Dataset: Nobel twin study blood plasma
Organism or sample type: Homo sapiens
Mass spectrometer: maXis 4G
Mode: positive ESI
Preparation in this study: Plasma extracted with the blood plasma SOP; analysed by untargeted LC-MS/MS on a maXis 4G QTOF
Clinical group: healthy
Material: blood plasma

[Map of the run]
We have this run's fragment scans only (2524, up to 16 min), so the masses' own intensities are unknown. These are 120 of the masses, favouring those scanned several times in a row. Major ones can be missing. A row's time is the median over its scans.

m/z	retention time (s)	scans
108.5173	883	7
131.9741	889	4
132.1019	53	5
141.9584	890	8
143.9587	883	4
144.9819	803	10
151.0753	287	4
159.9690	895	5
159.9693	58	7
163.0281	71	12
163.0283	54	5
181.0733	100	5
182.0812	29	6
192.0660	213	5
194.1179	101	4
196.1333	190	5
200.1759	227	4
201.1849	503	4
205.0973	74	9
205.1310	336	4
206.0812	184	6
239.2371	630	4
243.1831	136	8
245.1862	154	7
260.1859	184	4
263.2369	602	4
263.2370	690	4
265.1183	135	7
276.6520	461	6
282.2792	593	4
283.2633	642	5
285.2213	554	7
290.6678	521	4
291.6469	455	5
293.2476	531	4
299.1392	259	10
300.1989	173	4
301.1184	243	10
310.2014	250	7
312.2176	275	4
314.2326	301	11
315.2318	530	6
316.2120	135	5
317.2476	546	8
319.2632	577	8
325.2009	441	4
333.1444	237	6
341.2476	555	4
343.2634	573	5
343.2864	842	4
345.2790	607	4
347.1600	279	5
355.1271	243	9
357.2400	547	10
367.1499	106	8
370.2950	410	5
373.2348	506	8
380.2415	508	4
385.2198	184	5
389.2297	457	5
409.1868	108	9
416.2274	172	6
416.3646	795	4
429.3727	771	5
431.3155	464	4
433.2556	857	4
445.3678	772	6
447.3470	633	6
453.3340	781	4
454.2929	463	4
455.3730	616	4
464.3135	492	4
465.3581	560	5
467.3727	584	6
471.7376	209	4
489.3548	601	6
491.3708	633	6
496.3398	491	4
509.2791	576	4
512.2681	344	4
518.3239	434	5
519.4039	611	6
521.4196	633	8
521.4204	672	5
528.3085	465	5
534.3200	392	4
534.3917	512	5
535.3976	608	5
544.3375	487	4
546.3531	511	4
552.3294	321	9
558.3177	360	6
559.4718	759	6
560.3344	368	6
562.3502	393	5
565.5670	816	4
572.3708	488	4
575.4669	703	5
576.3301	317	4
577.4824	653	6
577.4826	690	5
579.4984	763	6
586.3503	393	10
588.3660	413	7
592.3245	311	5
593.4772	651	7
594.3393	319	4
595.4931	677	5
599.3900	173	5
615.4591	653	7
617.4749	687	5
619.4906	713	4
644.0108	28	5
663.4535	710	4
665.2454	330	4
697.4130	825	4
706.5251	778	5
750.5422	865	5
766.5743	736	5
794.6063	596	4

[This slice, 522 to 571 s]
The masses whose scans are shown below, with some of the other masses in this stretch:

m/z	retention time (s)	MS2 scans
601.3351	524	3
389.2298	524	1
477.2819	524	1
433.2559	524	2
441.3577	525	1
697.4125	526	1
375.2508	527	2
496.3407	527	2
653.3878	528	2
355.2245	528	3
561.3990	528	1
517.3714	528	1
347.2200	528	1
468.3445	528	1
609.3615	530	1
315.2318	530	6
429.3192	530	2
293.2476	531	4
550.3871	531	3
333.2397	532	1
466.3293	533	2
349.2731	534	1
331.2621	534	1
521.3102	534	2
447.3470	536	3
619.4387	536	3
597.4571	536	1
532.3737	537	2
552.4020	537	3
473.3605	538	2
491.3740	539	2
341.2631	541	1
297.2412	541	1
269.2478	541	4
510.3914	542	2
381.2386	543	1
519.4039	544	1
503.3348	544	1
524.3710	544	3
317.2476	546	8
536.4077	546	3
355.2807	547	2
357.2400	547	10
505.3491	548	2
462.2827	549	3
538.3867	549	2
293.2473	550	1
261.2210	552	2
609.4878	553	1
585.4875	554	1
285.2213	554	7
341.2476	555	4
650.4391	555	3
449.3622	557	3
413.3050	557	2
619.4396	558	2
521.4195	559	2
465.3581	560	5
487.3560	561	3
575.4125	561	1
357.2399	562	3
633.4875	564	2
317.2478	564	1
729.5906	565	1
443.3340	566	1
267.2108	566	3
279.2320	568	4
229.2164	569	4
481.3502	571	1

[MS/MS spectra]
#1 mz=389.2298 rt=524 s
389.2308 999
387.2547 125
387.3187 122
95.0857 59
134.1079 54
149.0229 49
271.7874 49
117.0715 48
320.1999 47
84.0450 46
Small ions: 95.0857 C7H11+. No confident formula. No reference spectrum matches.

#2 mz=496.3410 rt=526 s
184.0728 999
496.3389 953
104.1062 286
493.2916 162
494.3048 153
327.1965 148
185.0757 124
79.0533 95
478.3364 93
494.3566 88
Lipid: LPC 16:0 (C24H50NO7P, [M+H]+).
Annotated peaks:
496.3389 C24H51NO7P+ (precursor)
184.0728 C5H15NO4P+
104.1062 C5H14NO+
79.0533 C6H7+

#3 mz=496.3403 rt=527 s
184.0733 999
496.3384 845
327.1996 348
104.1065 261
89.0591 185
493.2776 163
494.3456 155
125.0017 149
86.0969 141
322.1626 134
LPC 16:0, C24H50NO7P, [M+H]+; lysophosphatidylcholine by its class-specific fragments.
Annotated peaks:
496.3384 C24H51NO7P+ (precursor)
184.0733 C5H15NO4P+
104.1065 C5H14NO+
86.0969 C5H12N+

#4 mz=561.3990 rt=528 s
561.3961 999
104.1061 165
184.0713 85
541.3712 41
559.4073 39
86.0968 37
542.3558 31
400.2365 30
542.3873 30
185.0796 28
Small ions: 86.0968 C5H12N+. No confident formula. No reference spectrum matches.

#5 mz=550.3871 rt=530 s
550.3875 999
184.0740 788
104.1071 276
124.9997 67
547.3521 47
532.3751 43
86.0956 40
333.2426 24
lysophosphatidylcholine; LPC 20:1; C28H56NO7P; [M+H]+. The chain is known only by its carbons and double bonds.
Annotated peaks:
550.3875 C28H57NO7P+ (precursor)
532.3751 C28H55NO6P+ loss of H2O
184.0740 C5H15NO4P+
124.9997 C2H6O4P+
104.1071 C5H14NO+
86.0956 C5H12N+

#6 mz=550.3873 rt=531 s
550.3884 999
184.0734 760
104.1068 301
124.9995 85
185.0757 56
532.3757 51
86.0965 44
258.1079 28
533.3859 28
Fragments are those of a lysophosphatidylcholine. Mass fits LPC 20:1, C28H56NO7P, as [M+H]+.
Annotated peaks:
550.3884 C28H57NO7P+ (precursor)
532.3757 C28H55NO6P+ loss of H2O
184.0734 C5H15NO4P+
124.9995 C2H6O4P+
104.1068 C5H14NO+
86.0965 C5H12N+

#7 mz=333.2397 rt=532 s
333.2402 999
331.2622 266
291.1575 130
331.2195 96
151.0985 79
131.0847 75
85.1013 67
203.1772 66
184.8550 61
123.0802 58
Small ions: 123.0802 C8H11O+, 85.1013 C6H13+. No confident formula. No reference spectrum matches.

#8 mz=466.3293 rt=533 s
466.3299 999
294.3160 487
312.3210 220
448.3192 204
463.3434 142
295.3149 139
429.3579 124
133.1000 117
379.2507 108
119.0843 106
Ion formula probably C23H49NO6P+.

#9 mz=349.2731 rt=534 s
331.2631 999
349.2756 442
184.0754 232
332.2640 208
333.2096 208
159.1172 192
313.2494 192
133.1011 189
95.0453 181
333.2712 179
Ion formula C22H37O3+; adduct and structure open. Some main peaks are unassigned, so the spectrum may be mixed.

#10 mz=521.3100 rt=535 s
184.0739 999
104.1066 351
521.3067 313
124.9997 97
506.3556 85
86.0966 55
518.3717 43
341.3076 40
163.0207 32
Small ions: 104.1066 C5H14NO+, 86.0966 C5H12N+. No confident formula. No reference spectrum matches.

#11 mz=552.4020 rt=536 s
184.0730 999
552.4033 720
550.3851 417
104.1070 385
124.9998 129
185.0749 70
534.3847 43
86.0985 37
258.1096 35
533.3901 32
Fragments are those of a lysophosphatidylcholine. Mass fits LPC 20:0, C28H58NO7P, as [M+H]+. The spectrum gives chain length, not branching or attachment site.
Annotated peaks:
552.4033 C28H59NO7P+ (precursor)
184.0730 C5H15NO4P+
124.9998 C2H6O4P+
104.1070 C5H14NO+

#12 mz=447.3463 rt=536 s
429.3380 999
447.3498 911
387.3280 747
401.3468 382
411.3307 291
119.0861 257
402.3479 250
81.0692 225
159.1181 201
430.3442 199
No confident formula. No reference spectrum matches.

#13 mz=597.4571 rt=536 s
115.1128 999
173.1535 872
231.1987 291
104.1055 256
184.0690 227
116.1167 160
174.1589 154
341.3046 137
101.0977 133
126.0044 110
Ion formula C31H65O10+; adduct and structure open. Some main peaks are unassigned, so the spectrum may be mixed.

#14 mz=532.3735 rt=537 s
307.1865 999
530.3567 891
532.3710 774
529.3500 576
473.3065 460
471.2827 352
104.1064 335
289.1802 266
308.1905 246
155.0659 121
Ion formula probably C26H56NNaO6P+.

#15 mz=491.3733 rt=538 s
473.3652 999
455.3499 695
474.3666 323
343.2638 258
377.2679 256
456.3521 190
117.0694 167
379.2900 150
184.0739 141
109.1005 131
Ion formula C30H51O5+; adduct and structure open. A better scan would help confirm this.

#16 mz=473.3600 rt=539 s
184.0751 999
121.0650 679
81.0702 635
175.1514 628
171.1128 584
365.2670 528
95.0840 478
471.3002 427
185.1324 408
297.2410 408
Small ions: 171.1128 C8H15N2O2+, 121.0650 C8H9O+, 81.0702 C6H9+. No confident formula. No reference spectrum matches.

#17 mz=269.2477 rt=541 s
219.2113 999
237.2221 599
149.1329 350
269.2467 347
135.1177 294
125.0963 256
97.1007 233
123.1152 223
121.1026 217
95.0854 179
Ion formula C17H33O2+; adduct and structure open. A better scan would help confirm this.
Annotated peaks:
269.2467 C17H33O2+ (precursor)
237.2221 C16H29O+ loss of CH4O
219.2113 C16H27+
125.0963 C8H13O+
97.1007 C7H13+
95.0854 C7H11+

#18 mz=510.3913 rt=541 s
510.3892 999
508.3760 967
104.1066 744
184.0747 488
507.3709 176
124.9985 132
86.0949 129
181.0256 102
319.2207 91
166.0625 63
Ion formula C26H57NO6P+; adduct and structure open.

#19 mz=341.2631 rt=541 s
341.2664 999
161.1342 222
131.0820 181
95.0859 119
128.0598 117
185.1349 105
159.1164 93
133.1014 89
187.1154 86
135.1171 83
Small ions: 135.1171 C10H15+, 133.1014 C10H13+, 95.0859 C7H11+. No confident formula. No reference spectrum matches.

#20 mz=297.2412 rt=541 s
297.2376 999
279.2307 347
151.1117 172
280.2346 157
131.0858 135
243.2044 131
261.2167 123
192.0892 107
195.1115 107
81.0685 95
Neutral losses: H2O to 279.2307. Small ions: 151.1117 C10H15O+. No confident formula. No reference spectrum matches.

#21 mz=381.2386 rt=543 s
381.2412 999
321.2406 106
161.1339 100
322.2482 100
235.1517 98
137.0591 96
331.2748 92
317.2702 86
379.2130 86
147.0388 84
Ion formula probably C23H34NaO3+. A better scan would help confirm this.

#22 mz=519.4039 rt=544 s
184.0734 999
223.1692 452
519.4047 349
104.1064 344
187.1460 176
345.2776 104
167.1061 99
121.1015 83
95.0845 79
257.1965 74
Small ions: 121.1015 C9H13+, 104.1064 C5H14NO+. No confident formula. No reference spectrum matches.

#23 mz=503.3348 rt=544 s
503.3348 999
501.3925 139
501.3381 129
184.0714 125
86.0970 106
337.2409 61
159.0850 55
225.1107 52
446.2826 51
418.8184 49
No confident formula. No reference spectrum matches.

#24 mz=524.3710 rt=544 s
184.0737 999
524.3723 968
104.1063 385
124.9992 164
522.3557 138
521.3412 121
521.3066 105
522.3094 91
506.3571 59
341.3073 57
LPC 18:0, C26H54NO7P, [M+H]+; lysophosphatidylcholine by its class-specific fragments.
Annotated peaks:
524.3723 C26H55NO7P+ (precursor)
184.0737 C5H15NO4P+
124.9992 C2H6O4P+
104.1063 C5H14NO+

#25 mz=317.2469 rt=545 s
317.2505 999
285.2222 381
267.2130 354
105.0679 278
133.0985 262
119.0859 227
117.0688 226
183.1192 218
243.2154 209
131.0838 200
Small ions: 119.0859 C9H11+. No confident formula. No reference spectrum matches.

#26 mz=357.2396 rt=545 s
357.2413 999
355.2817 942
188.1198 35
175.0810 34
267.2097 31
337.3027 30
Ion formula probably C21H34NaO3+. A better scan would help confirm this.

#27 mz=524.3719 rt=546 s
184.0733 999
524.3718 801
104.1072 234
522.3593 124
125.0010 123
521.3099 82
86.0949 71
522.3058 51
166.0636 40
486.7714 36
[M+H]+ of LPC 18:0, C26H54NO7P (rule-based lipid annotation).
Annotated peaks:
524.3718 C26H55NO7P+ (precursor)
184.0733 C5H15NO4P+
166.0636 C5H13NO3P+
104.1072 C5H14NO+

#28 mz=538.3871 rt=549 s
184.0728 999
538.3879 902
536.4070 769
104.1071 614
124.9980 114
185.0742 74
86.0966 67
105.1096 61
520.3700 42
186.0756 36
lysophosphatidylcholine; LPC 19:0; C27H56NO7P; [M+H]+.
Annotated peaks:
538.3879 C27H57NO7P+ (precursor)
184.0728 C5H15NO4P+
104.1071 C5H14NO+
86.0966 C5H12N+

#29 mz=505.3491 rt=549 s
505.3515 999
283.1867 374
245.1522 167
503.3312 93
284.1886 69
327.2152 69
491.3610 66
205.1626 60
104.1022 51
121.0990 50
Ion formula probably C28H50NaO6+. A better scan would help confirm this.

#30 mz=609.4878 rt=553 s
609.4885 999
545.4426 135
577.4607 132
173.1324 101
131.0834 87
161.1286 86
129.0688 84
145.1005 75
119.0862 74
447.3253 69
Ion formula probably C40H65O4+.

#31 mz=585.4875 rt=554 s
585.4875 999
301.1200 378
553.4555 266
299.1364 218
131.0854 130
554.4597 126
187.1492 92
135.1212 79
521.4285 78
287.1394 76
Ion formula probably C38H65O4+. A better scan would help confirm this.

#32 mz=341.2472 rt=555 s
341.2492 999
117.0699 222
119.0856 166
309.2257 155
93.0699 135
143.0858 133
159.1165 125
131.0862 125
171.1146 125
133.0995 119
Small ions: 159.1165 C12H15+, 143.0858 C11H11+, 119.0856 C9H11+, 117.0699 C9H9+, 93.0699 C7H9+. No confident formula. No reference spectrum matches.

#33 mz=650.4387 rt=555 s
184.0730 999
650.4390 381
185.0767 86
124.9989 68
A weak lead: PC 25:1;O, C33H64NO9P, [M+H]+.
Annotated peaks:
650.4390 C33H65NO9P+ (precursor)
184.0730 C5H15NO4P+
124.9989 C2H6O4P+

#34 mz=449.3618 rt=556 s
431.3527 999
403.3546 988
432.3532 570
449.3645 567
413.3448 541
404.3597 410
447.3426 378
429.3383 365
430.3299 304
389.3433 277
Ion formula probably C28H49O4+.

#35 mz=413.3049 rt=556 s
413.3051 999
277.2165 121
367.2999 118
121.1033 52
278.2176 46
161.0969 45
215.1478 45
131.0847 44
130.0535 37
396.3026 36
C27H41O3+; most likely C27H40O3 as [M+H]+. No structure assigned.

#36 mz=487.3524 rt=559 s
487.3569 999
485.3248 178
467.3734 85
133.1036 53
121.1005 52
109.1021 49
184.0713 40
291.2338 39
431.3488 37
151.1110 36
Small ions: 121.1005 C9H13+. No confident formula. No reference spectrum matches.

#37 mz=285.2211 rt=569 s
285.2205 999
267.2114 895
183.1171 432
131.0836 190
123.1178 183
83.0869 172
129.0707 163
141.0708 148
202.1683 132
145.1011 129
Ion formula C20H29O+; adduct and structure open.
Annotated peaks:
285.2205 C20H29O+ (precursor)
267.2114 C20H27+ loss of H2O
183.1171 C14H15+
145.1011 C11H13+
129.0707 C10H9+

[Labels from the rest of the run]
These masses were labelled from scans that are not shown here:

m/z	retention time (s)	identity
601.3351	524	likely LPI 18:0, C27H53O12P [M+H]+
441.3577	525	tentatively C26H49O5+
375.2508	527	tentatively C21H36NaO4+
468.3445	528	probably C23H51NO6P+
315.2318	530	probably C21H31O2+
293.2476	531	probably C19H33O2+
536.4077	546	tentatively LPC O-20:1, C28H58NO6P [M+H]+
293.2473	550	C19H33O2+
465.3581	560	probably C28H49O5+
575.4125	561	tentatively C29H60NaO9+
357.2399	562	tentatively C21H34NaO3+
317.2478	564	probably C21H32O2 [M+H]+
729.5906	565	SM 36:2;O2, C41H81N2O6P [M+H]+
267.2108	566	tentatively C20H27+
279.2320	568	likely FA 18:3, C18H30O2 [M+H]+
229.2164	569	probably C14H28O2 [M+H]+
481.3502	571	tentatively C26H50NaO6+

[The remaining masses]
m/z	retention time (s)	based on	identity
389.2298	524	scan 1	no label
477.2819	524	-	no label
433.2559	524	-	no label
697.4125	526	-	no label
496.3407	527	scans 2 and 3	LPC 16:0, C24H50NO7P [M+H]+
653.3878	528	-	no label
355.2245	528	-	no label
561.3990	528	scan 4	no label
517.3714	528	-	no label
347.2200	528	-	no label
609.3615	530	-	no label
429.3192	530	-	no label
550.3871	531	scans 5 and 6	LPC 20:1, C28H56NO7P [M+H]+
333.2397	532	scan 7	no label
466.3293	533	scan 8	tentatively C23H49NO6P+
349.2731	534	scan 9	probably C22H37O3+ (the spectrum may be mixed)
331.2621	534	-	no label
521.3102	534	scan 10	no label
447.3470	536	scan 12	no label
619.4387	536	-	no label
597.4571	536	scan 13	probably C31H65O10+ (the spectrum may be mixed)
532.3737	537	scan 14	tentatively C26H56NNaO6P+
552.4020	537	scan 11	LPC 20:0, C28H58NO7P [M+H]+
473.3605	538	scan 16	no label
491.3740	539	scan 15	probably C30H51O5+
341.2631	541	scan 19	no label
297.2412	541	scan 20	no label
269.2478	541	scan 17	probably C17H33O2+
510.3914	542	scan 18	probably C26H57NO6P+
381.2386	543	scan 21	tentatively C23H34NaO3+
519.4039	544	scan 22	no label
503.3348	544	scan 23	no label
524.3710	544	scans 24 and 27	LPC 18:0, C26H54NO7P [M+H]+
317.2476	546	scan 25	no label
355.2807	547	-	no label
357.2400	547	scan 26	tentatively C21H34NaO3+
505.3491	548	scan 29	tentatively C28H50NaO6+
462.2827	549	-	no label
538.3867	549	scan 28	LPC 19:0, C27H56NO7P [M+H]+
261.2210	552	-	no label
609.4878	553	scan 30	tentatively C40H65O4+
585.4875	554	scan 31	tentatively C38H65O4+
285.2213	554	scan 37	C20H29O+
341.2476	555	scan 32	no label
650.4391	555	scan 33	tentatively PC 25:1;O, C33H64NO9P [M+H]+
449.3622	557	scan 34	tentatively C28H49O4+
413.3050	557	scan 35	probably C27H40O3 [M+H]+
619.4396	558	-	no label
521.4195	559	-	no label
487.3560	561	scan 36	no label
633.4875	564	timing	probably [2M+H]+ of the molecule that gives 317.2478 (C21H32O2)
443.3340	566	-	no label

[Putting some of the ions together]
- At 564 s, 2 masses probably come from one molecule, C21H32O2: 317.2478 [M+H]+ and 633.4875 [2M+H]+.